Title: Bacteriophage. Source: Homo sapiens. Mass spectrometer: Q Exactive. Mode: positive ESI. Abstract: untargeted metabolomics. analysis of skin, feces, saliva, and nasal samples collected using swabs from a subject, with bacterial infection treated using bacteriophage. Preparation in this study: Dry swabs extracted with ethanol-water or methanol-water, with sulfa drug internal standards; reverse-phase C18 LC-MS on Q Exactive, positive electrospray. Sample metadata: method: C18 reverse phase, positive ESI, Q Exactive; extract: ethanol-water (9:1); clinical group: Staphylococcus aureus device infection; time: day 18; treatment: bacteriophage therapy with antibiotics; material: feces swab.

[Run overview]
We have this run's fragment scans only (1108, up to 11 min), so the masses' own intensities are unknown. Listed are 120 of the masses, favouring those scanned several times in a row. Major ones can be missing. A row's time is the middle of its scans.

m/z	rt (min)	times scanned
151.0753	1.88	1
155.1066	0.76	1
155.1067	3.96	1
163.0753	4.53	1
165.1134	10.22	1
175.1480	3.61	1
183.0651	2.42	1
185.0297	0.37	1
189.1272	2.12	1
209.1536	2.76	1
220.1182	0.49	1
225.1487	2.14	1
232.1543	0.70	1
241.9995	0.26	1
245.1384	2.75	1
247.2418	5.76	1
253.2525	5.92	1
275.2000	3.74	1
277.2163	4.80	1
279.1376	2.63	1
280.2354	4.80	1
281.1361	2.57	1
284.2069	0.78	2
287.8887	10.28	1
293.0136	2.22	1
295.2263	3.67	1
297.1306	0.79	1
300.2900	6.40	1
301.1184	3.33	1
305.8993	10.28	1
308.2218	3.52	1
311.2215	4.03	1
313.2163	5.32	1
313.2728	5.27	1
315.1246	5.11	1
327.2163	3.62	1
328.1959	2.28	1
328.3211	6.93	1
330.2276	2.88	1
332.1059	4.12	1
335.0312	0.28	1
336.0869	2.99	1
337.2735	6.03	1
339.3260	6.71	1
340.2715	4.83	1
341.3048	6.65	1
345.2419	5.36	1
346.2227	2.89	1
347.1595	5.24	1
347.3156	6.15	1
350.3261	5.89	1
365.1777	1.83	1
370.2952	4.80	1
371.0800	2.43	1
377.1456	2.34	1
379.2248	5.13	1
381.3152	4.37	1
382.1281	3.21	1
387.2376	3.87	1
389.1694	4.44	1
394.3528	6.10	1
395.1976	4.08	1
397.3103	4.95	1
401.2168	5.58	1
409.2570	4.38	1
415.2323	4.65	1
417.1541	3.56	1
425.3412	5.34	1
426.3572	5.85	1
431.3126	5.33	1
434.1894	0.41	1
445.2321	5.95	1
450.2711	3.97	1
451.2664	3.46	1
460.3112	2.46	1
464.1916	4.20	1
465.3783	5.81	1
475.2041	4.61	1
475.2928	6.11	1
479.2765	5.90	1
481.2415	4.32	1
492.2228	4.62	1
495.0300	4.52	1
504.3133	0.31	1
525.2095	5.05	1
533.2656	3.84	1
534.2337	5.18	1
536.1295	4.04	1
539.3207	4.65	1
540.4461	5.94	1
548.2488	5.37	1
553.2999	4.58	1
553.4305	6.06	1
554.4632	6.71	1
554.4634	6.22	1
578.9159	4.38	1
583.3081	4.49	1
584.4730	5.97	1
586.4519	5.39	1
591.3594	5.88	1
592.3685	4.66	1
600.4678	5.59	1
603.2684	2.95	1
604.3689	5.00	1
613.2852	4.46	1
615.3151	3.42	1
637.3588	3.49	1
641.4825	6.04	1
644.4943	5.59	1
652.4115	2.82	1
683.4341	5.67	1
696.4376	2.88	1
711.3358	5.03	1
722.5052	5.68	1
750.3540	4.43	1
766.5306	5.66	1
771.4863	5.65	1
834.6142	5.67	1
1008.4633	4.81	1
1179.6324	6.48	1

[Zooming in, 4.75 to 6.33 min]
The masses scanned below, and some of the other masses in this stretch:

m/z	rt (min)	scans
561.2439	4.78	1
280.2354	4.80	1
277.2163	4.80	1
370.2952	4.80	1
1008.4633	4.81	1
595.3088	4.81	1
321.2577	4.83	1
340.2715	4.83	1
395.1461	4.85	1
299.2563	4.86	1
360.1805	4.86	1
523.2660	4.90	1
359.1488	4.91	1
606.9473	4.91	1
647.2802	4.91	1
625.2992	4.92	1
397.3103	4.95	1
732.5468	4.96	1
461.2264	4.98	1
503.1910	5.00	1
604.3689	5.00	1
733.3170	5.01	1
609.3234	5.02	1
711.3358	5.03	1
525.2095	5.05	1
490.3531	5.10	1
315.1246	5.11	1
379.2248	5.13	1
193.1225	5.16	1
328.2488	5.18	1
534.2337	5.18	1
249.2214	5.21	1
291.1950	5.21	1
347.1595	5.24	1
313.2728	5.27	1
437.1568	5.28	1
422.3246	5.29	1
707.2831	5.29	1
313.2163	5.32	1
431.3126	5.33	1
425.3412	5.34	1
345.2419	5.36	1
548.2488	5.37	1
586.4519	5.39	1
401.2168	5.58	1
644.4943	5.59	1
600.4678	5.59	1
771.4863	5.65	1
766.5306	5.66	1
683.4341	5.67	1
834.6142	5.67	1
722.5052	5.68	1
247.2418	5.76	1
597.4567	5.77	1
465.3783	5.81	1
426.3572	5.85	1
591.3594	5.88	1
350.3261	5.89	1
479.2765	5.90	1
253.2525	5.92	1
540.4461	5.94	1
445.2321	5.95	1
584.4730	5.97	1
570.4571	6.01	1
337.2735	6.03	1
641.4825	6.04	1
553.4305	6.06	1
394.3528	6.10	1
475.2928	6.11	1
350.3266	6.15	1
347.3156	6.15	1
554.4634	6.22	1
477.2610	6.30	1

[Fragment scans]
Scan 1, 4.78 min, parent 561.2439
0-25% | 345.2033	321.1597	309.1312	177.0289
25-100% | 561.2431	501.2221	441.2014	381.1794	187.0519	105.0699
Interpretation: Mass differences fit C2H4O2 to 501.2221, C6H12O6 to 381.1794. By mass alone: 105.0699 C8H9+. No formula scored well. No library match.

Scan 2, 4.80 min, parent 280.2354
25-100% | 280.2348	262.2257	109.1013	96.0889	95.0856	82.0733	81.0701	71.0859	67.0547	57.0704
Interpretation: The ion is C18H31O2+. The selected precursor is its M+1 isotope peak. (p = 0.96)

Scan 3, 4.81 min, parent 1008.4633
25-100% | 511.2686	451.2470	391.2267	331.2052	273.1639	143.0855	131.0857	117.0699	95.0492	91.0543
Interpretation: By mass alone: 143.0855 C11H11+, 131.0857 C10H11+, 117.0699 C9H9+, 95.0492 C6H7O+, 91.0543 C7H7+. Often a marker: 91.0543 (benzyl or tropylium); isomers are possible. No formula scored well. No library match.

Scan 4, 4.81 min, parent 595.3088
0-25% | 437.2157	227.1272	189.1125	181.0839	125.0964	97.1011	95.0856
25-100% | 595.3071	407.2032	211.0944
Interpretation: By mass alone: 125.0964 C8H13O+, 97.1011 C7H13+, 95.0856 C7H11+. Tentative formulas, best first: C29H48NaO11+ 0.21. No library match.

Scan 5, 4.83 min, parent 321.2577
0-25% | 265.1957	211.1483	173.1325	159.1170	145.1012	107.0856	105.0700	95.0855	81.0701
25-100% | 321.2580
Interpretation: Tentative composition C24H33+. A better scan would help confirm this. (p = 0.85).
Peaks:
- 321.2580 = C24H33+ (precursor)
- 265.1957 = C20H25+
- 211.1483 = C16H19+
- 173.1325 = C13H17+
- 159.1170 = C12H15+
- 145.1012 = C11H13+
- 107.0856 = C8H11+
- 105.0700 = C8H9+
- 95.0855 = C7H11+
- 81.0701 = C6H9+
Possible structures for C24H36O2 [M+H-2H2O]+ (probability):
- CC12CCC(O)CC1=CC(O)C1C2CCC2(C)C(C3=CCCC3)CCC12: 0.26
- CC#CC(C)(O)C1CCC2C3CC=C4CC(O)CCC4(C)C3CCC21C: 0.05
- CC12CCC(C3=CCCC3)CC1=CC(O)C1C2CCC2(C)C(O)CCC12: 0.05
- C=CCC1(O)CC2C3CC=C4CC(O)CCC4(C)C3CCC2(C)C1=CC: 0.03
- something else: 0.61

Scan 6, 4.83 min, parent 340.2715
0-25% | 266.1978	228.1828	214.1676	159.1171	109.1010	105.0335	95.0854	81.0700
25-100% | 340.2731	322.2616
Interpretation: Mass differences fit H2O to 322.2616. By mass alone: 159.1171 C12H15+, 109.1010 C8H13+, 95.0854 C7H11+, 81.0700 C6H9+. No formula scored well. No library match.

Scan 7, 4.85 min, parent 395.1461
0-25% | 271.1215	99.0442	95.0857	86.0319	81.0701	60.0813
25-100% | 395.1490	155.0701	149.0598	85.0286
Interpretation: Tentative composition C21H24NaO6+. A better scan would help confirm this. (p = 0.69).
Peaks:
- 395.1490 = C21H24NaO6+ (precursor)
- 155.0701 = C8H11O3+
- 149.0598 = C9H9O2+
- 99.0442 = C5H7O2+
- 95.0857 = C7H11+
- 85.0286 = C4H5O2+
- 81.0701 = C6H9+

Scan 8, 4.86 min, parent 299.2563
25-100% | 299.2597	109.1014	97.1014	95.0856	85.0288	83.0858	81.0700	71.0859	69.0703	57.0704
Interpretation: By mass alone: 109.1014 C8H13+, 97.1014 C7H13+, 95.0856 C7H11+, 85.0288 C4H5O2+, 83.0858 C6H11+, 81.0700 C6H9+, 71.0859 C5H11+, 69.0703 C5H9+, 57.0704 C4H9+. No formula scored well. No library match.

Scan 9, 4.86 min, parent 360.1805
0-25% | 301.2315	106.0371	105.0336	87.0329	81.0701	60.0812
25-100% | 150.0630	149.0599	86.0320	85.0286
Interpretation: By mass alone: 85.0286 C4H5O2+, 81.0701 C6H9+, 60.0812 C3H10N+. Often a marker: 85.0286 (the acylcarnitine marker); isomers are possible. No formula scored well. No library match.

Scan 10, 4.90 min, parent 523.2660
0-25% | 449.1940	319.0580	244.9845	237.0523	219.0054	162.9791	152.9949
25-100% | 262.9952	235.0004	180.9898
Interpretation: Tentative composition C24H44O10P+. (p = 0.57).
Peaks:
- 449.1940 = C20H34O9P+
- 262.9952 = C8H8O8P+
- 244.9845 = C8H6O7P+
- 237.0523 = C8H14O6P+
- 235.0004 = C7H8O7P+
- 219.0054 = C7H8O6P+
- 180.9898 = C4H6O6P+
- 162.9791 = C4H4O5P+
- 152.9949 = C3H6O5P+
Possible structures for C24H43O10P [M+H]+ (probability):
- CCCCOC(=O)CC(C(=O)OCCCC)P(=O)(O)C(CC(=O)OCCCC)C(=O)OCCCC (in silico): 0.22
- something else: 0.78

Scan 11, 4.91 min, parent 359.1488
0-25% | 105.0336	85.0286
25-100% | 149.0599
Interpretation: [M+H]+ of C20H22O6; best candidate, uncertain: Triethylene glycol dibenzoate, O=C(OCCOCCOCCOC(=O)c1ccccc1)c1ccccc1. (p = 0.60).
Peaks:
- 149.0599 = C9H9O2+
- 105.0336 = C7H5O+
- 85.0286 = C4H5O2+
Possible structures for C20H22O6 [M+H]+ (probability):
- Triethylene glycol dibenzoate, O=C(OCCOCCOCCOC(=O)c1ccccc1)c1ccccc1: 0.60
- something else: 0.40

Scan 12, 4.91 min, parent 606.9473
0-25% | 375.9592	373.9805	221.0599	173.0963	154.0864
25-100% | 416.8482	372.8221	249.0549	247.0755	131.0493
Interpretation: By mass alone: 154.0864 C8H12NO2+. No formula scored well. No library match.

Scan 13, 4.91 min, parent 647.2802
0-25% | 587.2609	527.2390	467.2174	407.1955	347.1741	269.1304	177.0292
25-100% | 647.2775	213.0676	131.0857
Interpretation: Mass differences fit C6H12O6 to 467.2174. By mass alone: 131.0857 C10H11+. No formula scored well. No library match.

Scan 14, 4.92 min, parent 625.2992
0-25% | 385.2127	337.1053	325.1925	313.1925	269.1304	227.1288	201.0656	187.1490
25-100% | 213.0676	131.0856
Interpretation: Tentative composition C30H50KO11+. This ion alone may not settle the call. (p = 0.61).
Peaks:
- 325.1925 = C20H30KO+
- 269.1304 = C16H22KO+
- 213.0676 = C12H14KO+
- 131.0856 = C10H11+

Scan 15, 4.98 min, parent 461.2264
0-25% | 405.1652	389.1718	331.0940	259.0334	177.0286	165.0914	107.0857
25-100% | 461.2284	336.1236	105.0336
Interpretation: Mass differences fit C4H8 to 405.1652. By mass alone: 165.0914 C10H13O2+, 107.0857 C8H11+. No formula scored well. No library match.

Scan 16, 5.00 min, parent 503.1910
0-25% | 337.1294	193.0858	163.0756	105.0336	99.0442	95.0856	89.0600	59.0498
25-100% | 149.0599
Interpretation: Tentative composition C26H31O10+. (p = 0.83).
Peaks:
- 193.0858 = C11H13O3+
- 163.0756 = C10H11O2+
- 149.0599 = C9H9O2+
- 105.0336 = C7H5O+
- 99.0442 = C5H7O2+

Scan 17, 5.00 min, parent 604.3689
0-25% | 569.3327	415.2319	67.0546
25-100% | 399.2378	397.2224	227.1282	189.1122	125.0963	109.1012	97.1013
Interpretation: Tentative composition C30H54NO11+.
Peaks:
- 569.3327 = C30H49O10+
- 415.2319 = C21H35O8+
- 399.2378 = C21H35O7+
- 397.2224 = C21H33O7+
- 227.1282 = C12H19O4+
- 189.1122 = C9H17O4+
- 125.0963 = C8H13O+
- 109.1012 = C8H13+
- 97.1013 = C7H13+
- 67.0546 = C5H7+

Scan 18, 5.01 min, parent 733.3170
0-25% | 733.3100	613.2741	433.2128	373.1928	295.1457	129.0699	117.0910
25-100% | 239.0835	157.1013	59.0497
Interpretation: By mass alone: 157.1013 C12H13+, 129.0699 C10H9+, 117.0910 C6H13O2+, 59.0497 C3H7O+. No formula scored well. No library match.

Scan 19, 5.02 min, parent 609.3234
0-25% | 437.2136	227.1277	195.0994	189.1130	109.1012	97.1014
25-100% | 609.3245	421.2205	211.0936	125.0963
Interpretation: Tentative composition C30H50NaO11+.
Peaks:
- 609.3245 = C30H50NaO11+ (precursor)
- 437.2136 = C21H34NaO8+
- 421.2205 = C21H34NaO7+
- 227.1277 = C12H19O4+
- 211.0936 = C9H16NaO4+
- 195.0994 = C9H16NaO3+
- 189.1130 = C9H17O4+
- 125.0963 = C8H13O+
- 109.1012 = C8H13+
- 97.1014 = C7H13+

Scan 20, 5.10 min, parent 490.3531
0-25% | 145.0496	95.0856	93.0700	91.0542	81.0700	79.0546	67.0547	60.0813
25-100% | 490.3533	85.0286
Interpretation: The ion is C29H48NO5+. (p = 1.00). Likely class: Fatty Acyls.
Peaks:
- 490.3533 = C29H48NO5+ (precursor)
- 145.0496 = C6H9O4+
- 95.0856 = C7H11+
- 93.0700 = C7H9+
- 91.0542 = C7H7+
- 85.0286 = C4H5O2+
- 81.0700 = C6H9+
- 79.0546 = C6H7+
- 67.0547 = C5H7+
- 60.0813 = C3H10N+

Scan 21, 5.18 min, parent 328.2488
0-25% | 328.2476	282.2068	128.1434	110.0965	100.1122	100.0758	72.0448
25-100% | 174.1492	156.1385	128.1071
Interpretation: The ion is C18H34NO4+. (p = 0.99).
Peaks:
- 328.2476 = C18H34NO4+ (precursor)
- 282.2068 = C16H28NO3+
- 174.1492 = C9H20NO2+
- 156.1385 = C9H18NO+

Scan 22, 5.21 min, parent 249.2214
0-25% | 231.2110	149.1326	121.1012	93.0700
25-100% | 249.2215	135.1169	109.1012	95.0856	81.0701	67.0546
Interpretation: The ion is C17H29O+. (p = 1.00).
Peaks:
- 249.2215 = C17H29O+ (precursor)
- 231.2110 = C17H27+
- 149.1326 = C11H17+
- 135.1169 = C10H15+
- 121.1012 = C9H13+
- 109.1012 = C8H13+
- 95.0856 = C7H11+
- 93.0700 = C7H9+
- 81.0701 = C6H9+
- 67.0546 = C5H7+

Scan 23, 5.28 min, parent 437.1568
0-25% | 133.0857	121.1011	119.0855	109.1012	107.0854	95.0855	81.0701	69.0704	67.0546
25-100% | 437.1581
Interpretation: C23H26NaO7+; most likely C23H26O7 as [M+Na]+. No structure assigned. (p = 0.89).
Peaks:
- 437.1581 = C23H26NaO7+ (precursor)
- 133.0857 = C6H13O3+
- 121.1011 = C9H13+
- 119.0855 = C9H11+
- 109.1012 = C8H13+
- 107.0854 = C8H11+
- 95.0855 = C7H11+
- 81.0701 = C6H9+
- 69.0704 = C5H9+
- 67.0546 = C5H7+

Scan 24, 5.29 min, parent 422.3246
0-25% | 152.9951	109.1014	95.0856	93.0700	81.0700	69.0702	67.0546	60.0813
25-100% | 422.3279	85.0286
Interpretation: The ion is C25H44NO4+. (p = 1.00).
Peaks:
- 422.3279 = C25H44NO4+ (precursor)
- 109.1014 = C8H13+
- 95.0856 = C7H11+
- 93.0700 = C7H9+
- 85.0286 = C4H5O2+
- 81.0700 = C6H9+
- 69.0702 = C5H9+
- 67.0546 = C5H7+
- 60.0813 = C3H10N+

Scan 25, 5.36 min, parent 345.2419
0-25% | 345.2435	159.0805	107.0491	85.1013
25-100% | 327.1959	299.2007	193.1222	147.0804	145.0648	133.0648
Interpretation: Mass differences fit C2H6O to 299.2007. By mass alone: 107.0491 C7H7O+, 85.1013 C6H13+. No formula scored well. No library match.

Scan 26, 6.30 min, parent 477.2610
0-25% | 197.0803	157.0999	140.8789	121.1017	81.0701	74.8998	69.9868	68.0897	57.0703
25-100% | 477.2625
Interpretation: By mass alone: 121.1017 C9H13+, 81.0701 C6H9+, 57.0703 C4H9+. No formula scored well. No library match.

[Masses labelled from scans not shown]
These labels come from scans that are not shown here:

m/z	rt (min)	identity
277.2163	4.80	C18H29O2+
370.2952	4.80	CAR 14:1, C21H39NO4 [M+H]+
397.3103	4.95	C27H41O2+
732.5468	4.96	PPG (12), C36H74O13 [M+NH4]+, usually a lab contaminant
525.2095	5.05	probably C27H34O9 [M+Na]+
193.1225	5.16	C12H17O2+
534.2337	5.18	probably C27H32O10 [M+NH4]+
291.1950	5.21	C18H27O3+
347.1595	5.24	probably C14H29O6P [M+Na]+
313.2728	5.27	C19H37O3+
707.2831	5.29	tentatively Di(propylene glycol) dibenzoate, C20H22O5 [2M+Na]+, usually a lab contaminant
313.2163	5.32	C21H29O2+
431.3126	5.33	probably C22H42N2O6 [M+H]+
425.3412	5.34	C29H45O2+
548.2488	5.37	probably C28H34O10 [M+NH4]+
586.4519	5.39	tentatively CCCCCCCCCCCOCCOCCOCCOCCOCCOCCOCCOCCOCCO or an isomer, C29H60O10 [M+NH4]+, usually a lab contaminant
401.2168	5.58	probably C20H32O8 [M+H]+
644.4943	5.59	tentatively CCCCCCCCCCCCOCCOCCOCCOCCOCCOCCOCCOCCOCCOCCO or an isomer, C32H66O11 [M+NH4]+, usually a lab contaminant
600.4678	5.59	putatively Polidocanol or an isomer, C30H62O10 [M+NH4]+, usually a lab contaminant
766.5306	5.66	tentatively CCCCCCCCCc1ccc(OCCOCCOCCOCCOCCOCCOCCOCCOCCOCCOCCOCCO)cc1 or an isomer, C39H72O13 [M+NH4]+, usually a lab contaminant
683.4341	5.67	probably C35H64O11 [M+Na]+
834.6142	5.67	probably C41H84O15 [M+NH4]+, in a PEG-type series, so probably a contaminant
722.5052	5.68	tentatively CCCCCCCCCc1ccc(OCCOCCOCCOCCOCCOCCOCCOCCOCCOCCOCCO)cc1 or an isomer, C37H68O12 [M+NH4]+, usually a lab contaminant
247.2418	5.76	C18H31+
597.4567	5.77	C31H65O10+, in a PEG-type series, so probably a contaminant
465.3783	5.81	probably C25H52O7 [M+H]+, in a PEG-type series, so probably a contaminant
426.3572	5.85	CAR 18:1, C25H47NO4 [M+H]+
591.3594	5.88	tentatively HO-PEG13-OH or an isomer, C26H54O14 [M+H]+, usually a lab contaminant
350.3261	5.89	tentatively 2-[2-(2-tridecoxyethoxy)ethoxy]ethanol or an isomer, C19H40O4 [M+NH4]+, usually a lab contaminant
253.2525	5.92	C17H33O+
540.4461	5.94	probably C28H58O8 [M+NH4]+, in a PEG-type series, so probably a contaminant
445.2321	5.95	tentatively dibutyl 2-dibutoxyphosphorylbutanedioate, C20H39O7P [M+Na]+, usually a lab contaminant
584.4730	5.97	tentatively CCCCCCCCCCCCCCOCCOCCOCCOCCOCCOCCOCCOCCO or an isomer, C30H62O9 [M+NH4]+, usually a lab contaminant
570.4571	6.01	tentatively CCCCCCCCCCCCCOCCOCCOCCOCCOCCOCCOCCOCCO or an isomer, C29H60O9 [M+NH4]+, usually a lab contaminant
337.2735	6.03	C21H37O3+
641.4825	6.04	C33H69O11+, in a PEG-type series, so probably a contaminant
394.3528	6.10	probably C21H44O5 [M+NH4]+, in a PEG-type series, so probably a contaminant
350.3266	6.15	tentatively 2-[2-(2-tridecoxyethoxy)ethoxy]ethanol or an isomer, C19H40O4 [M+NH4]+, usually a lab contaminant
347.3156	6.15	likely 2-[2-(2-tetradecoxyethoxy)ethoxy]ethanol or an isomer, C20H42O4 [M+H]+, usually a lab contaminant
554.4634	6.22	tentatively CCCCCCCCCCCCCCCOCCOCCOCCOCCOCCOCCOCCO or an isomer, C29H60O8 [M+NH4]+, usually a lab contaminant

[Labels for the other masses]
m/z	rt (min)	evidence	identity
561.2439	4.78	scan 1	no label
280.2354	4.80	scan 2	perhaps an isotope peak of C18H31O2+
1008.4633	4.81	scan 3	no label
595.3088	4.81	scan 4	no label
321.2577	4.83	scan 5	tentatively C24H33+
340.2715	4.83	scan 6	no label
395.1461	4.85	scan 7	tentatively C21H24NaO6+
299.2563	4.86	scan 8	no label
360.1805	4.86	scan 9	no label
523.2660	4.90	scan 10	tentatively C24H44O10P+
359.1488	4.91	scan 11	tentatively Triethylene glycol dibenzoate, C20H22O6 [M+H]+, usually a lab contaminant
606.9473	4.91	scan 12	no label
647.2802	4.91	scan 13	no label
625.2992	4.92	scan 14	tentatively C30H50KO11+
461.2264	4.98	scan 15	no label
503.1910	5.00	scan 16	tentatively C26H31O10+
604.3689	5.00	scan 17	tentatively C30H54NO11+
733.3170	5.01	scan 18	no label
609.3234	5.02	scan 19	tentatively C30H50NaO11+
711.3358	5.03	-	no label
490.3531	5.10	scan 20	C29H48NO5+
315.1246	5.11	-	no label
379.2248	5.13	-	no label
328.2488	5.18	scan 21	C18H34NO4+
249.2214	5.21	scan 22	C17H29O+
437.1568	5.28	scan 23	probably C23H26O7 [M+Na]+
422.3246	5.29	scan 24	C25H44NO4+
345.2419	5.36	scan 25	no label
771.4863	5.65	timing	probably [M+Na]+ of the molecule that gives 766.5306 (C39H72O13), usually a lab contaminant
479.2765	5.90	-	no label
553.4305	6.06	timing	probably [M+H]+ of the molecule that gives 570.4571 (tentatively CCCCCCCCCCCCCOCCOCCOCCOCCOCCOCCOCCOCCO or an isomer), usually a lab contaminant
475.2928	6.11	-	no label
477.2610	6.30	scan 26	no label

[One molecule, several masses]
- At 5.66 min, 2 masses probably come from one molecule, tentatively CCCCCCCCCc1ccc(OCCOCCOCCOCCOCCOCCOCCOCCOCCOCCOCCOCCO)cc1 or an isomer (C39H72O13), usually a lab contaminant: 766.5306 [M+NH4]+ and 771.4863 [M+Na]+.
- At 6.01 min, 2 masses probably come from one molecule, tentatively CCCCCCCCCCCCCOCCOCCOCCOCCOCCOCCOCCOCCO or an isomer (C29H60O9), usually a lab contaminant: 570.4571 [M+NH4]+ and 553.4305 [M+H]+.